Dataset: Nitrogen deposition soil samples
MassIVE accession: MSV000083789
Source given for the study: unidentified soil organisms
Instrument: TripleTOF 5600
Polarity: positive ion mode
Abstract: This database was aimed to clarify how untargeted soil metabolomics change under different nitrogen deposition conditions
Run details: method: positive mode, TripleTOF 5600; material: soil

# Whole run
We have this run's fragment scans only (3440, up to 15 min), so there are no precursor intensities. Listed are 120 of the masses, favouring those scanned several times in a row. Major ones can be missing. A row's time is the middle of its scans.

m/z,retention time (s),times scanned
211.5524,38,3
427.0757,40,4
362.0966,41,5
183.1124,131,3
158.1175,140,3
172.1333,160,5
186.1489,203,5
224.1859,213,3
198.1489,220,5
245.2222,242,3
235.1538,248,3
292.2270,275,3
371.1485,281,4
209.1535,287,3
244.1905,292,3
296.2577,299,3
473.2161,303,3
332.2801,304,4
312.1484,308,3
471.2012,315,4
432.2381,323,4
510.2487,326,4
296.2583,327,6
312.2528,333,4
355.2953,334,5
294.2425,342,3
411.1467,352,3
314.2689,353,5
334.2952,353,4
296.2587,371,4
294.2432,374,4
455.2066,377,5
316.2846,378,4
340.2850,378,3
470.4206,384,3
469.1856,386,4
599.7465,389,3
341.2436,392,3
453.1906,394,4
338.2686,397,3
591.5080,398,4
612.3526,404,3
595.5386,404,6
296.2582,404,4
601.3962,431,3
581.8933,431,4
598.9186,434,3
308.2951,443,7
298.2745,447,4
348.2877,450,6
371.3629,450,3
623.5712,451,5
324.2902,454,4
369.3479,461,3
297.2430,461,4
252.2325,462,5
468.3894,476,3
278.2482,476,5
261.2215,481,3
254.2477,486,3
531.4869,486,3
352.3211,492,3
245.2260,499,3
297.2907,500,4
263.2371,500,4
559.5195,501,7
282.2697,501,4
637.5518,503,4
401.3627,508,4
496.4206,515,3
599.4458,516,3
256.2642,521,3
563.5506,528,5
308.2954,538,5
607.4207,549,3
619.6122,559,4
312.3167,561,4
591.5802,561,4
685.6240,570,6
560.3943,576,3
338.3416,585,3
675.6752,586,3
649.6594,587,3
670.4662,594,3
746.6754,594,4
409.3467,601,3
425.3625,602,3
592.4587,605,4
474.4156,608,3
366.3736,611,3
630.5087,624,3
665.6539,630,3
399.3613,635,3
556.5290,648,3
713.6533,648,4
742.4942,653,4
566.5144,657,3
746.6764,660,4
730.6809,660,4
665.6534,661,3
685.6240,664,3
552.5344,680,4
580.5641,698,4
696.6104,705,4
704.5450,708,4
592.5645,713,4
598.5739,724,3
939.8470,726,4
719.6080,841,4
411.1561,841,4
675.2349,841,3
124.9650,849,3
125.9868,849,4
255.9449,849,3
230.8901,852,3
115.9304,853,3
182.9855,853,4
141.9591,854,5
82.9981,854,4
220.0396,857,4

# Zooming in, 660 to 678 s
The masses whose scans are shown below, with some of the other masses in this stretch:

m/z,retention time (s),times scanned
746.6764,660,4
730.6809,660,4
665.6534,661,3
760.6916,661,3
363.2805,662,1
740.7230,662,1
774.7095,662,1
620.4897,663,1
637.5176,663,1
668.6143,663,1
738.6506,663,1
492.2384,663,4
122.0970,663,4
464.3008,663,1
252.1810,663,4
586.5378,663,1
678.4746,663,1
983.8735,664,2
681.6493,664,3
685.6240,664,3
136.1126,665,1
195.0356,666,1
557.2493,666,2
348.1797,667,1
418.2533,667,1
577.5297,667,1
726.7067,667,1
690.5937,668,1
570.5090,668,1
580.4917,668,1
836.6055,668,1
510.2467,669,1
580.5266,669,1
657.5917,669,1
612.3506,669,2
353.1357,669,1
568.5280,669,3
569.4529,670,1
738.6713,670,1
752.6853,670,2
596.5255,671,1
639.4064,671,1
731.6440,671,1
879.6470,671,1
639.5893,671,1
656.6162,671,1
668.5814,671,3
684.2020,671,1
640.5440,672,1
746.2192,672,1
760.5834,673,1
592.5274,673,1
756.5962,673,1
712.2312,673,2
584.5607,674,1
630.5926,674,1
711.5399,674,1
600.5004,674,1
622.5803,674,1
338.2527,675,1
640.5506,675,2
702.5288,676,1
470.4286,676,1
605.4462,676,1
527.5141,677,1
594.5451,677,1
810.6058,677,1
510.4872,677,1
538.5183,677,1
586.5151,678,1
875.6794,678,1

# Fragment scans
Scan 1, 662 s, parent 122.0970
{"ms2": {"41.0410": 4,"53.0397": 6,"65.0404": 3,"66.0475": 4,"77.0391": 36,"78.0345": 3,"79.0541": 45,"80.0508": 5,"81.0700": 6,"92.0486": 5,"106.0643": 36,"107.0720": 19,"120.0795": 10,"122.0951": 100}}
Likely formula C8H11N ([M+H]+, ion C8H12N+). (p = 0.99). Class: Pyridines and derivatives.
Annotated peaks:
  122.0951 precursor
  106.0643 C7H8N+
  92.0486 C6H6N+
  81.0700 C6H9+
  80.0508 C5H6N+
  79.0541 C6H7+
  78.0345 C5H4N+
  77.0391 C6H5+
  53.0397 C4H5+
Ranked candidates for C8H11N [M+H]+:
  2,4,6-Trimethylpyridine, Cc1cc(C)nc(C)c1 (15%)
  2,3,6-trimethylpyridine, Cc1ccc(C)c(C)n1 (6%)
  2,3,5-Trimethylpyridine, Cc1cnc(C)c(C)c1 (4%)
  other (75%)

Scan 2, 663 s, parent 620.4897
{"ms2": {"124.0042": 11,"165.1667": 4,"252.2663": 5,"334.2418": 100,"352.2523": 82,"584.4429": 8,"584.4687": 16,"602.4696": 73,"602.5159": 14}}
Likely formula C34H69NO6S ([M+H]+, ion C34H70NO6S+). (p = 0.97). Class: Fatty Acyls.
Annotated peaks:
  584.4687 C34H66NO4S+
  352.2523 C17H38NO4S+
  334.2418 C17H36NO3S+
Ranked candidates for C34H69NO6S [M+H]+:
  Sulfobacin A, CC(C)CCCCCCCCCCCC(O)CC(=O)NC(CS(=O)(=O)O)C(O)CCCCCCCCCCCC(C)C (43%)
  CCCCCCCCCCCCCCCC(O)C(=O)NC(CS(=O)(=O)O)C(O)CCCCCCCCCCCCCC (17%)
  CC(C)CCCCCCCCCCCCC(O)C(=O)NC(CS(=O)(=O)O)C(O)CCCCCCCCCCCC(C)C (in silico) (5%)
  other (35%)

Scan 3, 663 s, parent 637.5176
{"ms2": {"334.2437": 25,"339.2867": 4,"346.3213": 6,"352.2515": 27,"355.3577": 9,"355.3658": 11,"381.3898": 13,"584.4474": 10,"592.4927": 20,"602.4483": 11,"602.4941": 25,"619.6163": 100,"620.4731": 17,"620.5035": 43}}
Appears at about the same time as scan 2, and the two masses fit one molecule, C34H69NO6S, as [M+H]+ there and [M+NH4]+ here. So this ion is probably C34H73N2O6S+.

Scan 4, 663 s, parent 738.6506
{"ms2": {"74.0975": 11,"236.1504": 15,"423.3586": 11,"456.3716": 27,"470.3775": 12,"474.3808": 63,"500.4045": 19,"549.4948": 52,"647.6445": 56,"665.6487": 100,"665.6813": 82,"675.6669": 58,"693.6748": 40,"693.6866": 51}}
By mass alone: 74.0975 C4H12N+. Formula candidates: C45H89NO4P+, score 0.08. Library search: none.

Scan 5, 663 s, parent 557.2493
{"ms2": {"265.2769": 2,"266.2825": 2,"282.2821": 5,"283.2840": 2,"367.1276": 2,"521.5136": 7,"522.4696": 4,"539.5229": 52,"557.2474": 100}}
Best ion formula, uncertain: C32H38NaO7+. This ion alone may not settle the call.

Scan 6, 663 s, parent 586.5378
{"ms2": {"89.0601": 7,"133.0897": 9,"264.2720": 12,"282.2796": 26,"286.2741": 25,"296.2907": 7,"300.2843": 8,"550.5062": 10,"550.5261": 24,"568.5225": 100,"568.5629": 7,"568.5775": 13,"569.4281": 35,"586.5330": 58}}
By mass alone: 89.0601 C4H9O2+. No confident formula. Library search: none.

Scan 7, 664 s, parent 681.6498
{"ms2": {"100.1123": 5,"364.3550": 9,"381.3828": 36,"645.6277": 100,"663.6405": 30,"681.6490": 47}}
Likely formula C42H84N2O4 ([M+H]+, ion C42H85N2O4+). (p = 0.98). Class: Fatty Acyls.
Annotated peaks:
  681.6490 precursor
  663.6405 C42H83N2O3+
  645.6277 C42H81N2O2+
  381.3828 C24H49N2O+
  364.3550 C24H46NO+
  100.1123 C6H14N+

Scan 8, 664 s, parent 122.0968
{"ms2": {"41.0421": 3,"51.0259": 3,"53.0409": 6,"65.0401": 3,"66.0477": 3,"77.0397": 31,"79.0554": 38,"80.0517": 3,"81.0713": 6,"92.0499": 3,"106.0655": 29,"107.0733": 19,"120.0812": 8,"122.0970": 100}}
Likely formula C8H11N ([M+H]+, ion C8H12N+). (p = 0.99). Class: Pyridines and derivatives.
Annotated peaks:
  122.0970 precursor
  106.0655 C7H8N+
  92.0499 C6H6N+
  81.0713 C6H9+
  79.0554 C6H7+
  77.0397 C6H5+
  65.0401 C5H5+
Ranked candidates for C8H11N [M+H]+:
  2,4,6-Trimethylpyridine, Cc1cc(C)nc(C)c1 (15%)
  2,3,6-trimethylpyridine, Cc1ccc(C)c(C)n1 (6%)
  2,3,5-Trimethylpyridine, Cc1cnc(C)c(C)c1 (4%)
  other (75%)

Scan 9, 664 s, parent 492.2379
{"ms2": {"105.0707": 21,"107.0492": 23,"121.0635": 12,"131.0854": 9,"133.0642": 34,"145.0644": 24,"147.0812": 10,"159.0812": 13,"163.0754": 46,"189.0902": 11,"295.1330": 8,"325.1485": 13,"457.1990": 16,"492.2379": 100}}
The ion is C29H34NO6+. (p = 0.99).
Annotated peaks:
  492.2379 precursor
  457.1990 C29H29O5+
  295.1330 C19H19O3+
  189.0902 C12H13O2+
  163.0754 C10H11O2+
  159.0812 C11H11O+
  147.0812 C10H11O+
  145.0644 C10H9O+
  133.0642 C9H9O+
  131.0854 C10H11+
  121.0635 C8H9O+
  107.0492 C7H7O+
  105.0707 C8H9+

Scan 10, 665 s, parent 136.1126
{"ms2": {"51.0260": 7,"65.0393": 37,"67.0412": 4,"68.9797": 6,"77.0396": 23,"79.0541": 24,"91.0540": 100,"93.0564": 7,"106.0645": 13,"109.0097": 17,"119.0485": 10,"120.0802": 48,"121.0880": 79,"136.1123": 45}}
The ion is C9H14N+. (p = 1.00).
Annotated peaks:
  136.1123 precursor
  120.0802 C8H10N+
  106.0645 C7H8N+
  91.0540 C7H7+
  79.0541 C6H7+
  77.0396 C6H5+
  65.0393 C5H5+

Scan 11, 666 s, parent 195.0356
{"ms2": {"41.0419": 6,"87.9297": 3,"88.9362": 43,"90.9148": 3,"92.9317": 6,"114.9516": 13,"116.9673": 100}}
Likely inorganic or metal-containing ion. (p = 0.80)

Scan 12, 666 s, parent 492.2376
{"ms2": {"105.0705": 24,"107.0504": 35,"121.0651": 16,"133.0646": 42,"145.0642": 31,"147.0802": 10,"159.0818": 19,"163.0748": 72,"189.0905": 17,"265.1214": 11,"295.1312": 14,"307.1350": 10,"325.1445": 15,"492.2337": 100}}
Likely formula C29H30O6 ([M+NH4]+, ion C29H34NO6+). (p = 0.95).
Annotated peaks:
  492.2337 precursor
  325.1445 C20H21O4+
  307.1350 C20H19O3+
  295.1312 C19H19O3+
  265.1214 C18H17O2+
  189.0905 C12H13O2+
  163.0748 C10H11O2+
  159.0818 C11H11O+
  147.0802 C10H11O+
  145.0642 C10H9O+
  133.0646 C9H9O+
  121.0651 C8H9O+
  107.0504 C7H7O+
  105.0705 C8H9+
Ranked candidates for C29H30O6 [M+NH4]+:
  c1ccc(OCC2CO2)c(Cc2cccc(Cc3ccccc3OCC3CO3)c2OCC2CO2)c1 (9%)
  CC(c1ccc(OCC2CO2)cc1)(c1ccc(OCC2CO2)cc1)c1ccc(OCC2CO2)cc1 (6%)
  c1cc(OCC2CO2)ccc1Cc1ccc(Cc2ccc(OCC3CO3)cc2)c(OCC2CO2)c1 (4%)
  other (81%)

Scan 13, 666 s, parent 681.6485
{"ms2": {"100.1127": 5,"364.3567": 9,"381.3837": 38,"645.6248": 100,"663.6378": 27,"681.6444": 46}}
The ion is C42H85N2O4+. (p = 0.98). Class: Fatty Acyls.
Annotated peaks:
  681.6444 precursor
  663.6378 C42H83N2O3+
  645.6248 C42H81N2O2+
  381.3837 C24H49N2O+
  364.3567 C24H46NO+
  100.1127 C6H14N+

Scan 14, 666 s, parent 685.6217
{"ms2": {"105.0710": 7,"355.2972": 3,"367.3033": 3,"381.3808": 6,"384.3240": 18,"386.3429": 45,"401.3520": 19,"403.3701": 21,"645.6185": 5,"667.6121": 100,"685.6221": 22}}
Likely formula C44H80N2O3 ([M+H]+, ion C44H81N2O3+). (p = 0.88). Class: Fatty Acyls.
Annotated peaks:
  685.6221 precursor
  667.6121 C44H79N2O2+
  645.6185 C43H81O3+
  403.3701 C26H47N2O+
  401.3520 C26H45N2O+
  386.3429 C26H44NO+
  384.3240 C26H42NO+
  381.3808 C24H49N2O+
  105.0710 C8H9+
Ranked candidates for C44H80N2O3 [M+H]+:
  CCCCCCCCCCCCCCCCCC(=O)NCc1cccc(CNC(=O)CCCCCCCCCCC(O)CCCCCC)c1 (23%)
  CCCCCCCCCCCCCCCCCC(=O)NCc1cccc(CNC(=O)CCCCCCCCCCCCCCCCCO)c1 (in silico) (3%)
  other (74%)

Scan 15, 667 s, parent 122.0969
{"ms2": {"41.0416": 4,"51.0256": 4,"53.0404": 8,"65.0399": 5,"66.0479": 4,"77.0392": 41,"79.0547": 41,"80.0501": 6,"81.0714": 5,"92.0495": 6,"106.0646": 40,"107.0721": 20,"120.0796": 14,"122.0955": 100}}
The ion is C8H12N+. (p = 1.00). Class: Pyridines and derivatives.
Annotated peaks:
  122.0955 precursor
  106.0646 C7H8N+
  92.0495 C6H6N+
  81.0714 C6H9+
  80.0501 C5H6N+
  79.0547 C6H7+
  77.0392 C6H5+
  65.0399 C5H5+

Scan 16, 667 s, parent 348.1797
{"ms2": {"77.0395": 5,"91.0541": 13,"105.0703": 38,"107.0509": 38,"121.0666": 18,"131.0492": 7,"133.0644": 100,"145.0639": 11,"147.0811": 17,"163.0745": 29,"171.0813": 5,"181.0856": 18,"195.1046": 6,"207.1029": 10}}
Likely formula C19H22O5 ([M+NH4]+, ion C19H26NO5+). (p = 0.74).
Annotated peaks:
  207.1029 C12H15O3+
  181.0856 C10H13O3+
  171.0813 C12H11O+
  163.0745 C10H11O2+
  147.0811 C10H11O+
  145.0639 C10H9O+
  133.0644 C9H9O+
  131.0492 C9H7O+
  105.0703 C8H9+
  91.0541 C7H7+
  77.0395 C6H5+
Ranked candidates for C19H22O5 [M+NH4]+:
  OCC(O)COc1ccc(Cc2ccc(OCC3CO3)cc2)cc1 (14%)
  OCC(O)COc1ccccc1Cc1ccccc1OCC1CO1 (6%)
  OCC(O)COc1ccccc1Cc1ccc(OCC2CO2)cc1 (5%)
  other (75%)

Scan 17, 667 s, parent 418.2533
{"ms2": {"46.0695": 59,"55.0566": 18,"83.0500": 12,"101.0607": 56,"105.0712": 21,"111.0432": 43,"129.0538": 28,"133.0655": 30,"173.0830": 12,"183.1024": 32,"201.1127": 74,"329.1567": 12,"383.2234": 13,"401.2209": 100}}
By mass alone: 101.0607 C5H9O2+. No confident formula. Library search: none.

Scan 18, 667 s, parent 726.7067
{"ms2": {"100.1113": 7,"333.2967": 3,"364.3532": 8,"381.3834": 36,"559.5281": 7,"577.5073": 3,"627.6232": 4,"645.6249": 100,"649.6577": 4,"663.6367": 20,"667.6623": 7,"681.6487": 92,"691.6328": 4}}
Neutral losses: C2H7N to 681.6487. By mass alone: 100.1113 C6H14N+. No confident formula. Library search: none.

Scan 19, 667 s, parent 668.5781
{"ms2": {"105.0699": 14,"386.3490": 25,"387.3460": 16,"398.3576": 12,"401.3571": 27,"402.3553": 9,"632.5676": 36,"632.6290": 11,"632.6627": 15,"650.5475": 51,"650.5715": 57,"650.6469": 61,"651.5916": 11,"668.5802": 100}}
Neutral losses: H2O to 650.5715. By mass alone: 105.0699 C8H9+. No confident formula. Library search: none.

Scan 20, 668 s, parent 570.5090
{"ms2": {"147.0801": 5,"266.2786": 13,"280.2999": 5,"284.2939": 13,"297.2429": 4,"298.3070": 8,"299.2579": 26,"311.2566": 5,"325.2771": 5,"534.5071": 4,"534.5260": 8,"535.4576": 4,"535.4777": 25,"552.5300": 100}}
diacylglycerol; DG 31:1; C34H64O5; [M+NH4]+.
Annotated peaks:
  311.2566 C19H35O3+
  299.2579 C18H35O3+
  284.2939 C18H38NO+
  280.2999 C19H38N+
  147.0801 C10H11O+

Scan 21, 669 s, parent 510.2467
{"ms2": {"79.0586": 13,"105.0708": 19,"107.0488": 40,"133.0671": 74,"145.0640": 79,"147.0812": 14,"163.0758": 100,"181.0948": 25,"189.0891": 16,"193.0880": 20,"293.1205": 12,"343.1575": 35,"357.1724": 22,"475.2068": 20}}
The ion is C29H36NO7+. (p = 0.98). Class: Benzene and substituted derivatives.
Annotated peaks:
  163.0758 C10H11O2+
  147.0812 C10H11O+
  145.0640 C10H9O+
  107.0488 C7H7O+
  105.0708 C8H9+

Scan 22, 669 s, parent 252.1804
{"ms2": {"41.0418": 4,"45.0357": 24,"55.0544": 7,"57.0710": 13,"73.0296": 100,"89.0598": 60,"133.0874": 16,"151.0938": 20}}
Tentatively 2-[2-(2-butoxyethoxy)ethoxy]ethyl formate, CCCCOCCOCCOCCOC=O (C11H22O5, [M+NH4]+). (p = 0.52). Class: Carboxylic acids and derivatives.
Annotated peaks:
  133.0874 C6H13O3+
  89.0598 C4H9O2+
  73.0296 C3H5O2+
  57.0710 C4H9+
  55.0544 C4H7+
Ranked candidates for C11H22O5 [M+NH4]+:
  2-[2-(2-butoxyethoxy)ethoxy]ethyl formate, CCCCOCCOCCOCCOC=O (52%)
  other (48%)

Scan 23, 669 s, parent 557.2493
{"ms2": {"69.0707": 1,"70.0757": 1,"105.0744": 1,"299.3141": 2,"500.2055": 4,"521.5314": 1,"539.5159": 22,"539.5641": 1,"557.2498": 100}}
Best ion formula, uncertain: C32H38NaO7+. This ion alone may not settle the call.

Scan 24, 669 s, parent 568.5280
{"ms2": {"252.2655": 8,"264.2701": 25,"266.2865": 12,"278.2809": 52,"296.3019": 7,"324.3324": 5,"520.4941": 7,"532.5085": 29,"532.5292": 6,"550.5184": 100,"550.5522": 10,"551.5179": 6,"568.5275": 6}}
A weak lead: Cer 35:1;O3, C35H69NO4, [M+H]+. (p = 0.51).
Annotated peaks:
  568.5275 precursor
  550.5184 C35H68NO3+
  532.5085 C35H66NO2+
  266.2865 C18H36N+
  264.2701 C18H34N+

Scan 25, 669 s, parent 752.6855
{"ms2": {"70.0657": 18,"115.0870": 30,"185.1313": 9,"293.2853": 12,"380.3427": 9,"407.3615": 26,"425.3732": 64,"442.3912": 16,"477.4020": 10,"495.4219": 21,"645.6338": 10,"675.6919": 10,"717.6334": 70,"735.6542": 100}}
By mass alone: 115.0870 C5H11N2O+, 70.0657 C4H8N+. Possible markers: 70.0657 (proline immonium). No confident formula. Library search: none.

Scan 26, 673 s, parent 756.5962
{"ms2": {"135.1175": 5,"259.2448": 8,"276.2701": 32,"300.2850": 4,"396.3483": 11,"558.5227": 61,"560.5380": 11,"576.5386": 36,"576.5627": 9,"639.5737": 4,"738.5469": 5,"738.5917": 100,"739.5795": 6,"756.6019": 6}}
Likely formula C43H81NO9 ([M+H]+, ion C43H82NO9+). (p = 0.97). Class: Sphingolipids.
Annotated peaks:
  756.6019 precursor
  738.5917 C43H80NO8+
  576.5386 C37H70NO3+
  560.5380 C37H70NO2+
  558.5227 C37H68NO2+
  396.3483 C24H46NO3+
  276.2701 C19H34N+
  135.1175 C10H15+

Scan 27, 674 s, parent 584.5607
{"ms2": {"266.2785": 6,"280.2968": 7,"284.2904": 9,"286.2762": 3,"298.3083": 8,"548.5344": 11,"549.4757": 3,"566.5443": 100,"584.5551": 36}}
The ion is C36H74NO4+. This ion alone may not settle the call.

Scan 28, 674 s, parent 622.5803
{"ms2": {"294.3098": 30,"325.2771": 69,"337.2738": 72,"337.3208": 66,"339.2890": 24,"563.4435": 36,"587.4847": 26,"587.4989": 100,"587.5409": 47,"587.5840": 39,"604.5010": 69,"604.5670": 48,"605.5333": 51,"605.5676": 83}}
Best ion formula, uncertain: C39H76NO4+.

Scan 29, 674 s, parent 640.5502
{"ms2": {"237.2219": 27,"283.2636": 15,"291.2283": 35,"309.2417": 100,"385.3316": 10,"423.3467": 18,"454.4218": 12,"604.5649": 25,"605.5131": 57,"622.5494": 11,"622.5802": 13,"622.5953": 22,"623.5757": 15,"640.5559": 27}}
Likely formula C38H70O6 ([M+NH4]+, ion C38H74NO6+). A better scan would help confirm this. (p = 0.84).
Annotated peaks:
  640.5559 precursor
  605.5131 C38H69O5+
  454.4218 C28H56NO3+
  423.3467 C26H47O4+
  385.3316 C23H45O4+
  309.2417 C19H33O3+
  283.2636 C18H35O2+
  237.2219 C16H29O+

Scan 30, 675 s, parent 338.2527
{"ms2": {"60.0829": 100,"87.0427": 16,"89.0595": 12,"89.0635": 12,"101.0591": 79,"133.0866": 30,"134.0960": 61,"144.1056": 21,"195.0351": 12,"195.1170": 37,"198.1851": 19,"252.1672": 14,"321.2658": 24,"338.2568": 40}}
By mass alone: 89.0595 C4H9O2+, 87.0427 C4H7O2+. No confident formula. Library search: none.

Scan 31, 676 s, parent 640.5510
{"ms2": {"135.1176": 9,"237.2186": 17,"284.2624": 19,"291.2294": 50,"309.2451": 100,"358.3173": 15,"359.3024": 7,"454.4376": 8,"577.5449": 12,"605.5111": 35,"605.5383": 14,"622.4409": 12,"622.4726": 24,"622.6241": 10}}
Best ion formula, uncertain: C38H74NO6+. A better scan would help confirm this. (p = 0.89).
Annotated peaks:
  605.5111 C38H69O5+
  291.2294 C19H31O2+
  135.1176 C10H15+

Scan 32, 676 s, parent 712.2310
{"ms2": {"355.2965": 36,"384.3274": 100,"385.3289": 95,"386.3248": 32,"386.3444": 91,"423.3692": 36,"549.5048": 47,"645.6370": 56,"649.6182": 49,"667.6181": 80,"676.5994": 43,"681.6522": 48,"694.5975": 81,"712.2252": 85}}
No confident formula. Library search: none.

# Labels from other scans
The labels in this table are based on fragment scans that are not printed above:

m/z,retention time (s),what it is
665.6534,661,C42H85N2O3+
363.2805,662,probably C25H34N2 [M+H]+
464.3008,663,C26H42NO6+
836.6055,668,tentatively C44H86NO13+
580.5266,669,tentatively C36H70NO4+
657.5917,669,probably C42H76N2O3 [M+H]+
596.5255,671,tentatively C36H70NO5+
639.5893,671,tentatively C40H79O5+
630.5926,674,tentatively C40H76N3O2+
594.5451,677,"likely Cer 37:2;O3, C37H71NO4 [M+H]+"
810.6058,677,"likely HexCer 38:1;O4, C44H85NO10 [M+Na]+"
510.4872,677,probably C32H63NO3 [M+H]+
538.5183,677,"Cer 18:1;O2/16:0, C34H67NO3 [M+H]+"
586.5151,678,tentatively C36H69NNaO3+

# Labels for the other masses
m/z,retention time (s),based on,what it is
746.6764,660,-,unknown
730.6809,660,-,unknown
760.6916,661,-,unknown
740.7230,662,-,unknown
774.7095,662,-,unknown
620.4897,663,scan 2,probably C34H69NO6S [M+H]+
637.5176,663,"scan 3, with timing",probably [M+NH4]+ of the molecule that gives 620.4897 (C34H69NO6S)
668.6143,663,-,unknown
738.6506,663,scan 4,unknown
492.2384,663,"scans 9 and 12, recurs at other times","probably C29H30O6 [M+NH4]+ (perhaps background, or a peak's tail)"
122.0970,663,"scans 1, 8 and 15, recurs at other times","probably C8H11N [M+H]+ (perhaps background, or a peak's tail)"
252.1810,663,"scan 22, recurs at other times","tentatively 2-[2-(2-butoxyethoxy)ethoxy]ethyl formate, C11H22O5 [M+NH4]+, usually a lab contaminant (perhaps background, or a peak's tail)"
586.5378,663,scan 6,unknown
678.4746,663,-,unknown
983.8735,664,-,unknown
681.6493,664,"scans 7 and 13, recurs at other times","probably C42H84N2O4 [M+H]+ (perhaps background, or a peak's tail)"
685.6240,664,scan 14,probably C44H80N2O3 [M+H]+
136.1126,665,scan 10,C9H14N+
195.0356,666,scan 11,probably an inorganic or metal-containing ion
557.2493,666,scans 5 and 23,tentatively C32H38NaO7+
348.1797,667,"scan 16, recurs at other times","probably C19H22O5 [M+NH4]+ (perhaps background, or a peak's tail)"
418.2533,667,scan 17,unknown
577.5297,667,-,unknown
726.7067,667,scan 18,unknown
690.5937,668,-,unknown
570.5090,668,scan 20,"DG 31:1, C34H64O5 [M+NH4]+"
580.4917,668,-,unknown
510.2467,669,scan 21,C29H36NO7+
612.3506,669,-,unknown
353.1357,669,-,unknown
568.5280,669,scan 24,"tentatively Cer 35:1;O3, C35H69NO4 [M+H]+"
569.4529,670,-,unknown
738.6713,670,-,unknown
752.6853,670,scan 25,unknown
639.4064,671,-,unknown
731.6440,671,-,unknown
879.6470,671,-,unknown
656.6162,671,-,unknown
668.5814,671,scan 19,unknown
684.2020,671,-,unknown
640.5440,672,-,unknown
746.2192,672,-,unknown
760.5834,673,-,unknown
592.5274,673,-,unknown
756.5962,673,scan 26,probably C43H81NO9 [M+H]+
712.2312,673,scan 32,unknown
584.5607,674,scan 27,probably C36H74NO4+
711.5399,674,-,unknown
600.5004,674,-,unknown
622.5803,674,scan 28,tentatively C39H76NO4+
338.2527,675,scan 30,unknown
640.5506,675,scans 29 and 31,probably C38H70O6 [M+NH4]+
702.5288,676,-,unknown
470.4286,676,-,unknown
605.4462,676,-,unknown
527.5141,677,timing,probably [M+NH4]+ of the molecule that gives 510.4872 (C32H63NO3)
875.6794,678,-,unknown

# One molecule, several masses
- At 663 s, 2 masses probably come from one molecule, C34H69NO6S: 620.4897 [M+H]+ and 637.5176 [M+NH4]+.
- At 677 s, 2 masses probably come from one molecule, C32H63NO3: 510.4872 [M+H]+ and 527.5141 [M+NH4]+.